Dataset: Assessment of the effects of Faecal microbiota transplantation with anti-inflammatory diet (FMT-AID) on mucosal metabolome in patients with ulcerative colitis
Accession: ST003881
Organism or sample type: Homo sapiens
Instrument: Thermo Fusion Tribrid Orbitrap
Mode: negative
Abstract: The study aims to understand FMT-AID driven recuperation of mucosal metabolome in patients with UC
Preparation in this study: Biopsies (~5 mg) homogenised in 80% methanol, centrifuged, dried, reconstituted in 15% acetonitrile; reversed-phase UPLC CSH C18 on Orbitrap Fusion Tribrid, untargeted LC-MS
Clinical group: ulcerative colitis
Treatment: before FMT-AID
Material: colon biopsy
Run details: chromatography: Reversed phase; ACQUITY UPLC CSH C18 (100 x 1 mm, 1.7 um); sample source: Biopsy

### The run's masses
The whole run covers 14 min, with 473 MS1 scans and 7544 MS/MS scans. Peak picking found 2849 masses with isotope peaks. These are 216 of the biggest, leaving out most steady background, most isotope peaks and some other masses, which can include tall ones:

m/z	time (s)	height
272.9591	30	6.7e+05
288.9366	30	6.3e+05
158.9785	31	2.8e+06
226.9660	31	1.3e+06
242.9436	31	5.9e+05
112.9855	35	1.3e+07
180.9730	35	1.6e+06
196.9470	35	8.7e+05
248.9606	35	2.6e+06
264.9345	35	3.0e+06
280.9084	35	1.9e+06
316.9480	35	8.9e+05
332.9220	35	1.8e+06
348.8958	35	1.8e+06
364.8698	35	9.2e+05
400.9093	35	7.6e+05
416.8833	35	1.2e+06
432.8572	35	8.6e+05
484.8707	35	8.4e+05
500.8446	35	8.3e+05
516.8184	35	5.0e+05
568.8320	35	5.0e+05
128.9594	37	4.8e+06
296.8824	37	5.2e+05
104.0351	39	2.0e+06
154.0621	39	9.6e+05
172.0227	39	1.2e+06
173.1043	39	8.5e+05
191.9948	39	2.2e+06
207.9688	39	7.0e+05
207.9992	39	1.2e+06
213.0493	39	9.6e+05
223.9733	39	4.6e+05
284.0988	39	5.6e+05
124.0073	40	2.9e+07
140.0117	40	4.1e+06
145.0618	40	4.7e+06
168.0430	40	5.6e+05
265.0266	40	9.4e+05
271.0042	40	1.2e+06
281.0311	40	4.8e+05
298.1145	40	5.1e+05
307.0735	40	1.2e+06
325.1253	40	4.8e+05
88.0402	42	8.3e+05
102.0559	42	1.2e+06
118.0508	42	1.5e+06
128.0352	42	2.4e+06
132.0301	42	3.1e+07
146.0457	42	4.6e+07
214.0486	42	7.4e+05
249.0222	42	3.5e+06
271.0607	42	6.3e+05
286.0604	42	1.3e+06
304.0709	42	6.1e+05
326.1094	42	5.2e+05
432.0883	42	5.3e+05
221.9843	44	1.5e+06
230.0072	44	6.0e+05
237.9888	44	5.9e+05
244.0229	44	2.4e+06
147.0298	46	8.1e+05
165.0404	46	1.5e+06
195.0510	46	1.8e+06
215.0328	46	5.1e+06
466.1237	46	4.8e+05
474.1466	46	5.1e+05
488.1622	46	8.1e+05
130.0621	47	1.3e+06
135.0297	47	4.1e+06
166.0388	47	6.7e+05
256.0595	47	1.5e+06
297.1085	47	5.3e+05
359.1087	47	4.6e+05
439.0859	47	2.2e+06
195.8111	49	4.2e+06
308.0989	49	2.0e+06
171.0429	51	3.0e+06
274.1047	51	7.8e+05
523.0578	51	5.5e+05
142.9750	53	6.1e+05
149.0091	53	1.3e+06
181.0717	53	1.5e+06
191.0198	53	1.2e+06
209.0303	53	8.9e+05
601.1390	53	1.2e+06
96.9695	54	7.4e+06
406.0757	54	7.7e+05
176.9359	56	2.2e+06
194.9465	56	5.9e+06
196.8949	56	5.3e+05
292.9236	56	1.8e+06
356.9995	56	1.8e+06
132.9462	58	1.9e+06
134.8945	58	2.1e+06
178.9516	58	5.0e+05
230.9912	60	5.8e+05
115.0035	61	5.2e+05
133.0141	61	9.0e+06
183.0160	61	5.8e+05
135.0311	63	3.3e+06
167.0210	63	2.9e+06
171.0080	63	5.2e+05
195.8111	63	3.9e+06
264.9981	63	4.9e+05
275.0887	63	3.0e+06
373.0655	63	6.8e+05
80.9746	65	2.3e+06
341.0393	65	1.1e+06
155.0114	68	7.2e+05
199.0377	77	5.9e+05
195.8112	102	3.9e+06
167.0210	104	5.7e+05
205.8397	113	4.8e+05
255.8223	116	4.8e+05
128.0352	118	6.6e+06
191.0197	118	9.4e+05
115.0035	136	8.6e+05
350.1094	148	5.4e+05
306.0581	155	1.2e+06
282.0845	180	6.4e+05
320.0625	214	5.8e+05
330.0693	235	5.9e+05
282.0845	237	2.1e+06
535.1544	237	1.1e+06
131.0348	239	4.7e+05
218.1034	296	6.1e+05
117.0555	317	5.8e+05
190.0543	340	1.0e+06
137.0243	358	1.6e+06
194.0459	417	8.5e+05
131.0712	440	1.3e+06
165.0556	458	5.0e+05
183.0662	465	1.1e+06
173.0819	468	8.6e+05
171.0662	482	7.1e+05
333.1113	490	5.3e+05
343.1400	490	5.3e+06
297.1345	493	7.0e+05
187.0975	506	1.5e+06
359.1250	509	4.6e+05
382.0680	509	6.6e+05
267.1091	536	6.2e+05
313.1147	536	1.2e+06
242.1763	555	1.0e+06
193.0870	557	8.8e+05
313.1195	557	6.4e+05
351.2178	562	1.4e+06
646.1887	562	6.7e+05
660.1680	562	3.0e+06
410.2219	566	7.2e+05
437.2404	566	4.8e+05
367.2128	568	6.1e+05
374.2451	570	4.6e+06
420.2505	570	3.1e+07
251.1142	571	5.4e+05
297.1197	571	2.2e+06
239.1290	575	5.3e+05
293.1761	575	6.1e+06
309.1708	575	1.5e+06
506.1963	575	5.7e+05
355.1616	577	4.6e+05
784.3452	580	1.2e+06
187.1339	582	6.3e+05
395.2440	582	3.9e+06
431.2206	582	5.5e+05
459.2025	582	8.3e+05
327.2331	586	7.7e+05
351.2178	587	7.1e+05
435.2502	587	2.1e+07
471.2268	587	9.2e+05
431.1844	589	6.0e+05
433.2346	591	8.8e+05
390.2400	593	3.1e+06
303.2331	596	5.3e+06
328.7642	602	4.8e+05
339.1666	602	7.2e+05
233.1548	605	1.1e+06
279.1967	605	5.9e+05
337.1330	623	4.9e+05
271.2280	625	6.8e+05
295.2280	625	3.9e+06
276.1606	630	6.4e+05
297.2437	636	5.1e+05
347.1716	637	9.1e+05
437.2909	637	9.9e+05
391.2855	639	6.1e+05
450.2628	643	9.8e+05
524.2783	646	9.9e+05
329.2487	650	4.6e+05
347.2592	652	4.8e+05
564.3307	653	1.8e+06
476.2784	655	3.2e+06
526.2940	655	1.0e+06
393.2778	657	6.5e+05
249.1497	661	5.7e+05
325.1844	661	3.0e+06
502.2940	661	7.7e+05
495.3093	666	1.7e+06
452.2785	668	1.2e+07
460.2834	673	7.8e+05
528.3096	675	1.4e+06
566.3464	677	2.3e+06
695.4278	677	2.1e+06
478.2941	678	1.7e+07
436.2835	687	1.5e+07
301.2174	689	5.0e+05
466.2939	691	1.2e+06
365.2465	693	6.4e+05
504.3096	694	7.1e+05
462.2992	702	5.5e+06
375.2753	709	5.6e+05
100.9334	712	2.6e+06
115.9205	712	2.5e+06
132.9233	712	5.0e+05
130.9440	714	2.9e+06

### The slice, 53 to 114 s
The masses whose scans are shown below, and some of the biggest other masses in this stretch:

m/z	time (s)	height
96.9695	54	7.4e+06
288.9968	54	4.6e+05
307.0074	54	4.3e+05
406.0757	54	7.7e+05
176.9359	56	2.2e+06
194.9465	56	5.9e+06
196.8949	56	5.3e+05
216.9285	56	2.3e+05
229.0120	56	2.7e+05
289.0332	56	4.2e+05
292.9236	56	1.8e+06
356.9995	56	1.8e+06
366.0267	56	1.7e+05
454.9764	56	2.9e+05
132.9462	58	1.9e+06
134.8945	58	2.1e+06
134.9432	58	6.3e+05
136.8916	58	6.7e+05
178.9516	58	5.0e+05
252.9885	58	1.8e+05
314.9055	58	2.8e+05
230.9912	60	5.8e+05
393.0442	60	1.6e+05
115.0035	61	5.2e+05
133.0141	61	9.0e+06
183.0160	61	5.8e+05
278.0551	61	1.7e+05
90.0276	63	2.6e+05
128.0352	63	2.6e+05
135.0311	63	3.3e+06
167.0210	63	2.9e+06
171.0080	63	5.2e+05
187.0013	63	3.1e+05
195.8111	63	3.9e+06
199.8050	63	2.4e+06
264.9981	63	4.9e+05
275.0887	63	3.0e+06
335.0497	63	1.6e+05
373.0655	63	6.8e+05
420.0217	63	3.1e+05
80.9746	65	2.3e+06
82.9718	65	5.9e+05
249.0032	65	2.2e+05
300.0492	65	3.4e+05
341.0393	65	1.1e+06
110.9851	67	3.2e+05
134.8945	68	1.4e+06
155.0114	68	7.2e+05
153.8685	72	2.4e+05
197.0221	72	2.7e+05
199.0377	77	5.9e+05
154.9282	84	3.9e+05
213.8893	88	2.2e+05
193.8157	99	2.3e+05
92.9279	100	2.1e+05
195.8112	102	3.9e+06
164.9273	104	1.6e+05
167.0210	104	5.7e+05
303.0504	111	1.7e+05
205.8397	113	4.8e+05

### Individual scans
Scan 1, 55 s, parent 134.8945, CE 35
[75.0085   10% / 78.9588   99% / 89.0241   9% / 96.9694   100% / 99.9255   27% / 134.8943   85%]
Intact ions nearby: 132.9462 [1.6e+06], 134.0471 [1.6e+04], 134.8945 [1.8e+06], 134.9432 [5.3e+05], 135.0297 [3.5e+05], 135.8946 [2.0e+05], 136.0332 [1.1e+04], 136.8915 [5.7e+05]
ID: Reads as inorganic or metal-containing ion. Confidence 0.80.

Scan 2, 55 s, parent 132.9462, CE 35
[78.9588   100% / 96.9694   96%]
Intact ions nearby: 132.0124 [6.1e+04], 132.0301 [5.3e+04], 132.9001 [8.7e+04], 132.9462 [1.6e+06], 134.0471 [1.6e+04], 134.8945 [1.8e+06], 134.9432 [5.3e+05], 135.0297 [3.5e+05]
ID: Reads as inorganic or metal-containing ion. A better scan would help confirm this. Confidence 0.78.

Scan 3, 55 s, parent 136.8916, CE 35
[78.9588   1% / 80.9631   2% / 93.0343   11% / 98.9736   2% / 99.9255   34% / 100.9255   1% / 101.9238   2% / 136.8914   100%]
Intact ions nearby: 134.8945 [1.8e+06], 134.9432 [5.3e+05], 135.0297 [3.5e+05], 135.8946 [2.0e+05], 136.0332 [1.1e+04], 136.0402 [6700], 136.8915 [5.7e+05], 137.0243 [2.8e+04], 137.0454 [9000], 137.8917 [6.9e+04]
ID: Reads as inorganic or metal-containing ion. Confidence 0.80.

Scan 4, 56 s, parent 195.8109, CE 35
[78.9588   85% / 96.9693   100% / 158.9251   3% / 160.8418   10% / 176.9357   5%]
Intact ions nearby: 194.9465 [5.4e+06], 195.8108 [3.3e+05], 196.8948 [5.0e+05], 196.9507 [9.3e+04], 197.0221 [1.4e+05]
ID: Reads as inorganic or metal-containing ion. Confidence 0.80.

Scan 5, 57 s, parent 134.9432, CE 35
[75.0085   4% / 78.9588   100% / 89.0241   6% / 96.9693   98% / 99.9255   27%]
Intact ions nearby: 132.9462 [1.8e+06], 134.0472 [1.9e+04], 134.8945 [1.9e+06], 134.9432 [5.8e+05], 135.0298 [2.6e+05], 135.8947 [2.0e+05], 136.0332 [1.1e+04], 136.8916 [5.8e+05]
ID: Reads as inorganic or metal-containing ion. Confidence 0.80. The spectrum may be mixed.

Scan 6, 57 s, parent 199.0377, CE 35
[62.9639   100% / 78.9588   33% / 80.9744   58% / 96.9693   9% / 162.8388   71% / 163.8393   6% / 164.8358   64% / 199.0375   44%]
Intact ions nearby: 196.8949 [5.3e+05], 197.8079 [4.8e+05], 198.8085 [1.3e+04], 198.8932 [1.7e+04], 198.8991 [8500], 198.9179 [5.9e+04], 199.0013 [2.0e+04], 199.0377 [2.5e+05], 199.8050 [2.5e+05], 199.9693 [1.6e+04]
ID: C5H12O6P-; most likely C5H13O6P as [M-H]-. No structure assigned. Confidence 0.74.
Possible structures for C5H13O6P [M-H]- (probability): OCC(CO)(CO)COP(O)O: 0.19; [(2R,3S)-2,3,4-trihydroxypentyl] dihydrogen phosphite, CC(O)C(O)C(O)COP(O)O: 0.06; something else: 0.75
Peak assignments: 199.0375 C5H12O6P- precursor; 96.9693 H2O4P-; 80.9744 H2O3P-; 78.9588 O3P-

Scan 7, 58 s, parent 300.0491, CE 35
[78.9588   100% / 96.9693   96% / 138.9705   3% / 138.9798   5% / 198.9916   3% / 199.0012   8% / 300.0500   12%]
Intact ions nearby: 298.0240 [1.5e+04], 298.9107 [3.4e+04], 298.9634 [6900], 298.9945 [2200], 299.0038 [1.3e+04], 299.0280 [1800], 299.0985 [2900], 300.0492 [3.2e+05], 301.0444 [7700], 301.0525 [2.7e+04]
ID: Tentatively N-Acetyl-D-Glucosamine 6-Phosphate, CC(=O)NC1C(O)OC(COP(=O)(O)O)C(O)C1O (C8H16NO9P, [M-H]-). Confidence 0.61. Likely class: Organooxygen compounds.
Possible structures for C8H16NO9P [M-H]- (probability): N-Acetyl-D-Glucosamine 6-Phosphate, CC(=O)NC1C(O)OC(COP(=O)(O)O)C(O)C1O: 0.61; CC(=O)NC(C=O)C(O)C(O)C(O)COP(=O)(O)O: 0.07; something else: 0.32
Peak assignments: 300.0500 C8H15NO9P- precursor; 199.0012 C4H8O7P-; 138.9798 C2H4O5P-; 96.9693 H2O4P-; 78.9588 O3P-

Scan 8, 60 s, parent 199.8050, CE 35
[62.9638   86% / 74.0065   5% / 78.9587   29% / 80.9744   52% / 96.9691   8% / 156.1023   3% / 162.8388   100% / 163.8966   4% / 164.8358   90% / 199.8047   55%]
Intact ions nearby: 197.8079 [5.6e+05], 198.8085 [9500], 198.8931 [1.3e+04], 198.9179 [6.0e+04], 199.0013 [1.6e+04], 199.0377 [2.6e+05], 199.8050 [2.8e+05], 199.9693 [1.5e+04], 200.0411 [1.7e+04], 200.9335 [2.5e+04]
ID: Reads as inorganic or metal-containing ion. Confidence 0.80.

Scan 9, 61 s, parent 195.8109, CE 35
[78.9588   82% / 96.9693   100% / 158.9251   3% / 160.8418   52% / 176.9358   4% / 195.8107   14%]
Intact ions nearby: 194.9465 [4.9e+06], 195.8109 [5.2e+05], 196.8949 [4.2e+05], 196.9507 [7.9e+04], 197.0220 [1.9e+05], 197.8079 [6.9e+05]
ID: Reads as inorganic or metal-containing ion. Confidence 0.80.

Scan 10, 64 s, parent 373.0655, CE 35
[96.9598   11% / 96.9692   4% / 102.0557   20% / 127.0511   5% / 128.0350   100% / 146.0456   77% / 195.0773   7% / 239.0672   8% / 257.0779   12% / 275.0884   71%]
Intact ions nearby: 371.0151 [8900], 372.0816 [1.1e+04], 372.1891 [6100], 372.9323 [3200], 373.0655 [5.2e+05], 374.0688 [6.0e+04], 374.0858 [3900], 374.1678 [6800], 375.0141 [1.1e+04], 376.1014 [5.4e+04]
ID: Level 4: C10H19N2O11P | [M-H]-.
Peak assignments: 275.0884 C10H15N2O7- loss of H3PO4; 195.0773 C9H11N2O3-; 146.0456 C5H8NO4-; 128.0350 C5H6NO3-; 127.0511 C5H7N2O2-; 102.0557 C4H8NO2-

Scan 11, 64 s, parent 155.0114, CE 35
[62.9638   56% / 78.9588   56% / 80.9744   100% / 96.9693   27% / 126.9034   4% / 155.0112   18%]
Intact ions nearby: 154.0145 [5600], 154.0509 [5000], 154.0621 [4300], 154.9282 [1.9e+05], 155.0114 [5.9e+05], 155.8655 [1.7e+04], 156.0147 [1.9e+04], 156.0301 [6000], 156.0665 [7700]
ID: Composition C3H8O5P-; not identified further. Confidence 1.00. Likely class: Organic phosphonic acids and derivatives.
Peak assignments: 155.0112 C3H8O5P- precursor; 96.9693 H2O4P- loss of C3H6O; 80.9744 H2O3P- loss of C3H6O2; 78.9588 O3P- loss of C3H8O2

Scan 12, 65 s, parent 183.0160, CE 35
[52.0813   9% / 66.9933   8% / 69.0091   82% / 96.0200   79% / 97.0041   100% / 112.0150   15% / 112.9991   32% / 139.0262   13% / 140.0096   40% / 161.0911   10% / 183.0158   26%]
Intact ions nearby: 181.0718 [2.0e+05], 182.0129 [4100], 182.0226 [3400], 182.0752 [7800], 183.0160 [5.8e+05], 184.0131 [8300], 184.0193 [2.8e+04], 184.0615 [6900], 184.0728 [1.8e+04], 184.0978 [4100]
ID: Composition C5H3N4O4-; not identified further. Confidence 1.00.
Peak assignments: 183.0158 C5H3N4O4- precursor; 140.0096 C4H2N3O3- loss of HNCO; 139.0262 C4H3N4O2- loss of CO2; 112.9991 C3HN2O3- loss of C2H2N2O; 112.0150 C3H2N3O2- loss of C2HNO2; 97.0041 C3HN2O2- loss of C2H2N2O2; 96.0200 C3H2N3O- loss of C2HNO3; 69.0091 C2HN2O-

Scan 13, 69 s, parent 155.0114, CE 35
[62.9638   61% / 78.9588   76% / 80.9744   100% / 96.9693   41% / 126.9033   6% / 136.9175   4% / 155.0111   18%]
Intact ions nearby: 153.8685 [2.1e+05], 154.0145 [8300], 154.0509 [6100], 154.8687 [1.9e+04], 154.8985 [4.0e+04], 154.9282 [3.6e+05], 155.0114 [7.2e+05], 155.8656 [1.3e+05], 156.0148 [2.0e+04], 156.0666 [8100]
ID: Composition C3H8O5P-; not identified further. Confidence 1.00. Likely class: Organic phosphonic acids and derivatives.
Peak assignments: 155.0111 C3H8O5P- precursor; 96.9693 H2O4P- loss of C3H6O; 80.9744 H2O3P- loss of C3H6O2; 78.9588 O3P- loss of C3H8O2

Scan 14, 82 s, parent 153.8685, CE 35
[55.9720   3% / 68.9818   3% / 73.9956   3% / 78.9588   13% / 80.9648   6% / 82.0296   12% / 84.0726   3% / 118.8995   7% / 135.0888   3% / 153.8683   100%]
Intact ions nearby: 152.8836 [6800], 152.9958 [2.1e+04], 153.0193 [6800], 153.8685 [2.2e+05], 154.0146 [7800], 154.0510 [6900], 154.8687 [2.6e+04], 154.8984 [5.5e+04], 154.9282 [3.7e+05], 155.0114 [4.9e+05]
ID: Reads as inorganic or metal-containing ion. Confidence 0.80.

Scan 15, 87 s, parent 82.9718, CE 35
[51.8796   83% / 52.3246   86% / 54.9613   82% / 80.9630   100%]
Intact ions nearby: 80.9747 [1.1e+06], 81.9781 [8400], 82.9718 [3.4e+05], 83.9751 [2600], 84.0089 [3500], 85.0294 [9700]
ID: Reads as inorganic or metal-containing ion. A better scan would help confirm this. Confidence 0.78.

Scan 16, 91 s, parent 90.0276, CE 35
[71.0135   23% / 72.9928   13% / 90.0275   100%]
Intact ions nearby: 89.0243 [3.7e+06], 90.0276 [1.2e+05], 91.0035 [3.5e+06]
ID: Best ion formula, uncertain: C3H5O3-. The selected precursor is its M+1 isotope peak. Confidence 0.73.

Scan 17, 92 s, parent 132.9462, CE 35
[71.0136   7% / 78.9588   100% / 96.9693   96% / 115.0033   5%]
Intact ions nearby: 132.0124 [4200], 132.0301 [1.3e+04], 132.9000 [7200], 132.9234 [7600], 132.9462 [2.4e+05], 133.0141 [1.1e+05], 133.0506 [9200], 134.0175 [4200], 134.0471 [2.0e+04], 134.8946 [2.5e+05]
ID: Reads as inorganic or metal-containing ion. Confidence 0.80.

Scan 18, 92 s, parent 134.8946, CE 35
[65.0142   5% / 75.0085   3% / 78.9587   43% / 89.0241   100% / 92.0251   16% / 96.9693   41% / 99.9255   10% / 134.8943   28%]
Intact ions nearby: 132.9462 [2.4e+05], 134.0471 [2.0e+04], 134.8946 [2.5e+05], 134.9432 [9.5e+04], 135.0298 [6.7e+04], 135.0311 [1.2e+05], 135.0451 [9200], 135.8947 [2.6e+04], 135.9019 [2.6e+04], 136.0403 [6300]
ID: Reads as inorganic or metal-containing ion. A better scan would help confirm this. Confidence 0.78. The spectrum may be mixed.

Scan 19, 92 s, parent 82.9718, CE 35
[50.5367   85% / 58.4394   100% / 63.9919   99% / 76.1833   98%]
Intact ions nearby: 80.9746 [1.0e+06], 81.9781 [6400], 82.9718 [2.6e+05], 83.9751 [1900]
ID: Reads as inorganic or metal-containing ion. A better scan would help confirm this. Confidence 0.78.

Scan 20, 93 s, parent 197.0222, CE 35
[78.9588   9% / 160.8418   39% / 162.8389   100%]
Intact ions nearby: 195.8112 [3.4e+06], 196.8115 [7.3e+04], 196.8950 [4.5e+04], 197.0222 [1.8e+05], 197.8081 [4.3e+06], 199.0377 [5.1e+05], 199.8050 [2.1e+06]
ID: Reads as inorganic or metal-containing ion. Confidence 0.80.

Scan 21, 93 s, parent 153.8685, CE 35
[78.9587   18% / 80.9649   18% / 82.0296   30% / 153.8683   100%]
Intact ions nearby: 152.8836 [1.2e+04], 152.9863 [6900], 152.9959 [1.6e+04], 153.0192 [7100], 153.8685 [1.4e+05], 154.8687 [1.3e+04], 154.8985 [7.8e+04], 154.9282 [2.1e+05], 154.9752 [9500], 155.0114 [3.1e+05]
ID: Reads as inorganic or metal-containing ion. A better scan would help confirm this. Confidence 0.78.

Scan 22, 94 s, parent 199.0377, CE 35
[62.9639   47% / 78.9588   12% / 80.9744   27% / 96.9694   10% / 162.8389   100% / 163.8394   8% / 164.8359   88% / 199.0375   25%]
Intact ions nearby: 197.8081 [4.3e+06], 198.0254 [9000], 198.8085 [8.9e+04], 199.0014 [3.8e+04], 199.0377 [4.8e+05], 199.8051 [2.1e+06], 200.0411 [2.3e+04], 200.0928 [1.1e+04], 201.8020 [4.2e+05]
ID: C5H12O6P-; most likely C5H13O6P as [M-H]-. No structure assigned. Much of the strong signal is not assigned to this ion.

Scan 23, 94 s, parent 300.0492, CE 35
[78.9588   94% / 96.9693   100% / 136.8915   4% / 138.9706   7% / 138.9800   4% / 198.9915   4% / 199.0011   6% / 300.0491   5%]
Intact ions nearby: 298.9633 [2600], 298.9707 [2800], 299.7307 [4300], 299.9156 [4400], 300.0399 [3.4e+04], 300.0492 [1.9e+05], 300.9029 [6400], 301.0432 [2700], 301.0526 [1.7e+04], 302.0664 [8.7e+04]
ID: Tentatively N-Acetyl-D-Glucosamine 6-Phosphate, CC(=O)NC1C(O)OC(COP(=O)(O)O)C(O)C1O (C8H16NO9P, [M-H]-). Confidence 0.61. Likely class: Organooxygen compounds.
Possible structures for C8H16NO9P [M-H]- (probability): N-Acetyl-D-Glucosamine 6-Phosphate, CC(=O)NC1C(O)OC(COP(=O)(O)O)C(O)C1O: 0.61; CC(=O)NC(C=O)C(O)C(O)C(O)COP(=O)(O)O: 0.07; something else: 0.32
Peak assignments: 300.0491 C8H15NO9P- precursor; 199.0011 C4H8O7P-; 138.9800 C2H4O5P-; 96.9693 H2O4P-; 78.9588 O3P-

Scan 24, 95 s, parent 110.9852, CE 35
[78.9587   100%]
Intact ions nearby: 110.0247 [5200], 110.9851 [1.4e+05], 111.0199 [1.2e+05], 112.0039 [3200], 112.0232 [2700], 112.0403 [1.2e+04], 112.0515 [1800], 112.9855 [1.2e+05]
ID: CH4O4P-; most likely CH5O4P as [M-H]-. No structure assigned. Confidence 0.77. The spectrum may be mixed.
Possible structures for CH5O4P [M-H]- (probability): Methyl dihydrogen phosphate, COP(=O)(O)O: 0.45; (Hydroxymethyl)phosphonic acid, O=P(O)(O)CO: 0.13; something else: 0.42
Peak assignments: 78.9587 O3P- loss of CH4O

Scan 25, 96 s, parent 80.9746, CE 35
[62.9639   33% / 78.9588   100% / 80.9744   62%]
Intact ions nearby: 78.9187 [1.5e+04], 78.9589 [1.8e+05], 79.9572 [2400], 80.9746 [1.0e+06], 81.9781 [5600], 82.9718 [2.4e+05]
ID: Composition H2O3P-; not identified further. Possibly formed in the source.

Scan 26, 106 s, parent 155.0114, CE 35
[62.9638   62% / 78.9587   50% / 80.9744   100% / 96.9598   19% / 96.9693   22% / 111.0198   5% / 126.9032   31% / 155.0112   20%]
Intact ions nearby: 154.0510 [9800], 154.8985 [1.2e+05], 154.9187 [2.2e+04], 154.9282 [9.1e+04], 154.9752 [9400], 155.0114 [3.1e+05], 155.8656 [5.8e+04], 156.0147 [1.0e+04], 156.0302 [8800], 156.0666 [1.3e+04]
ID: Composition C3H8O5P-; not identified further. Confidence 1.00. Likely class: Organic phosphonic acids and derivatives.
Peak assignments: 155.0112 C3H8O5P- precursor; 96.9693 H2O4P- loss of C3H6O; 80.9744 H2O3P- loss of C3H6O2; 78.9587 O3P- loss of C3H8O2

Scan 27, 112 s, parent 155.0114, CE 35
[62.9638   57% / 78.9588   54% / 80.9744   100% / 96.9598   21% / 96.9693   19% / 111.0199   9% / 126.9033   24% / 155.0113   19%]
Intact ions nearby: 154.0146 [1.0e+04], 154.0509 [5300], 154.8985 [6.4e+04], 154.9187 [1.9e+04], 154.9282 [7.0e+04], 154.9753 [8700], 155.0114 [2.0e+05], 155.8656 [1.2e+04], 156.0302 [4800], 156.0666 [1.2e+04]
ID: Composition C3H8O5P-; not identified further. Confidence 1.00. Likely class: Organic phosphonic acids and derivatives.
Peak assignments: 155.0113 C3H8O5P- precursor; 96.9693 H2O4P- loss of C3H6O; 80.9744 H2O3P- loss of C3H6O2; 78.9588 O3P- loss of C3H8O2

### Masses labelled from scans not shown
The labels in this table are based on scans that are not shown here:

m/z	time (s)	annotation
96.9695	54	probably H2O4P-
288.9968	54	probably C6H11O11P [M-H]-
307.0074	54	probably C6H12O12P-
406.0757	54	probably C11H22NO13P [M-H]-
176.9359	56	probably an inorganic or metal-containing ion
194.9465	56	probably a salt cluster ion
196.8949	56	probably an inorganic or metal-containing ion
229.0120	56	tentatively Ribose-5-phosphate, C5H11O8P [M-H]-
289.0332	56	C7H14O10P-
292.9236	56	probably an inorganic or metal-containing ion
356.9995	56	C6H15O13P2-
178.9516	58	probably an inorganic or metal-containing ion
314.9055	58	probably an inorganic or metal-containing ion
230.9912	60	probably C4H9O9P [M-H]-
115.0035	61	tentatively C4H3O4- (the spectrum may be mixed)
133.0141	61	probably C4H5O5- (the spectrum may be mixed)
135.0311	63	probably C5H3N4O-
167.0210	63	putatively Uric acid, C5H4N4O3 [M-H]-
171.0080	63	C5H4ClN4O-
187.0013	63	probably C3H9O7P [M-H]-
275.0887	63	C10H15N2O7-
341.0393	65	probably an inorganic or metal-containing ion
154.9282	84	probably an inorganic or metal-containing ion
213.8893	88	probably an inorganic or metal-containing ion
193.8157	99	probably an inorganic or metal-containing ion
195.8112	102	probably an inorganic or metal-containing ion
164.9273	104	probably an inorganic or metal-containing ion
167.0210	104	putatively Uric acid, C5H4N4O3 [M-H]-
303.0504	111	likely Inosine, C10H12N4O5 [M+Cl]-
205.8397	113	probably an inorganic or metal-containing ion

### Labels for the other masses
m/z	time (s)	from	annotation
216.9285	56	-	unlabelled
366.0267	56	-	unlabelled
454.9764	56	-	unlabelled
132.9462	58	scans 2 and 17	probably an inorganic or metal-containing ion
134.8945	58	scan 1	probably an inorganic or metal-containing ion
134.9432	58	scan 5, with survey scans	probably an isotope peak of 132.9462
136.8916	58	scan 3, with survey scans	probably an isotope peak of 134.8945
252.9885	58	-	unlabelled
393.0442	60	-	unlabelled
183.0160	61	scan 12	C5H3N4O4-
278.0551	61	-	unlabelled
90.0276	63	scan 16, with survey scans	probably an isotope peak of 89.0243
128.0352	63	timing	probably an in-source fragment of the molecule that gives 373.0655 (C10H19N2O11P)
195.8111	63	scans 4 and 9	probably an inorganic or metal-containing ion
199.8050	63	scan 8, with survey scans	probably an isotope peak of 197.8080
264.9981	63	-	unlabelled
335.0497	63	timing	probably [2M-H]- of the molecule that gives 167.0210 (putatively Uric acid)
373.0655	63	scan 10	probably C10H19N2O11P [M-H]-
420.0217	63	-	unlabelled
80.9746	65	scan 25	probably H2O3P-
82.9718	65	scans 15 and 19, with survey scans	probably an isotope peak of 80.9746
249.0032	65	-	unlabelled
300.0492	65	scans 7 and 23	tentatively N-Acetyl-D-Glucosamine 6-Phosphate, C8H16NO9P [M-H]-
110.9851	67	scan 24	probably CH5O4P [M-H]- (the spectrum may be mixed)
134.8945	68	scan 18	probably an inorganic or metal-containing ion
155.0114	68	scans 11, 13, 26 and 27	C3H8O5P-
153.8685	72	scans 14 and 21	probably an inorganic or metal-containing ion
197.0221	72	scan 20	probably an inorganic or metal-containing ion
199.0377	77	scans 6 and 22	probably C5H13O6P [M-H]-
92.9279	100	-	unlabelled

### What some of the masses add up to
- At 63 s, 2 masses probably come from one molecule, putatively Uric acid (C5H4N4O3): 167.0210 [M-H]- and 335.0497 [2M-H]-.
- At 63 s, 2 masses probably come from one molecule, C10H19N2O11P: 373.0655 [M-H]- and 128.0352 fragment.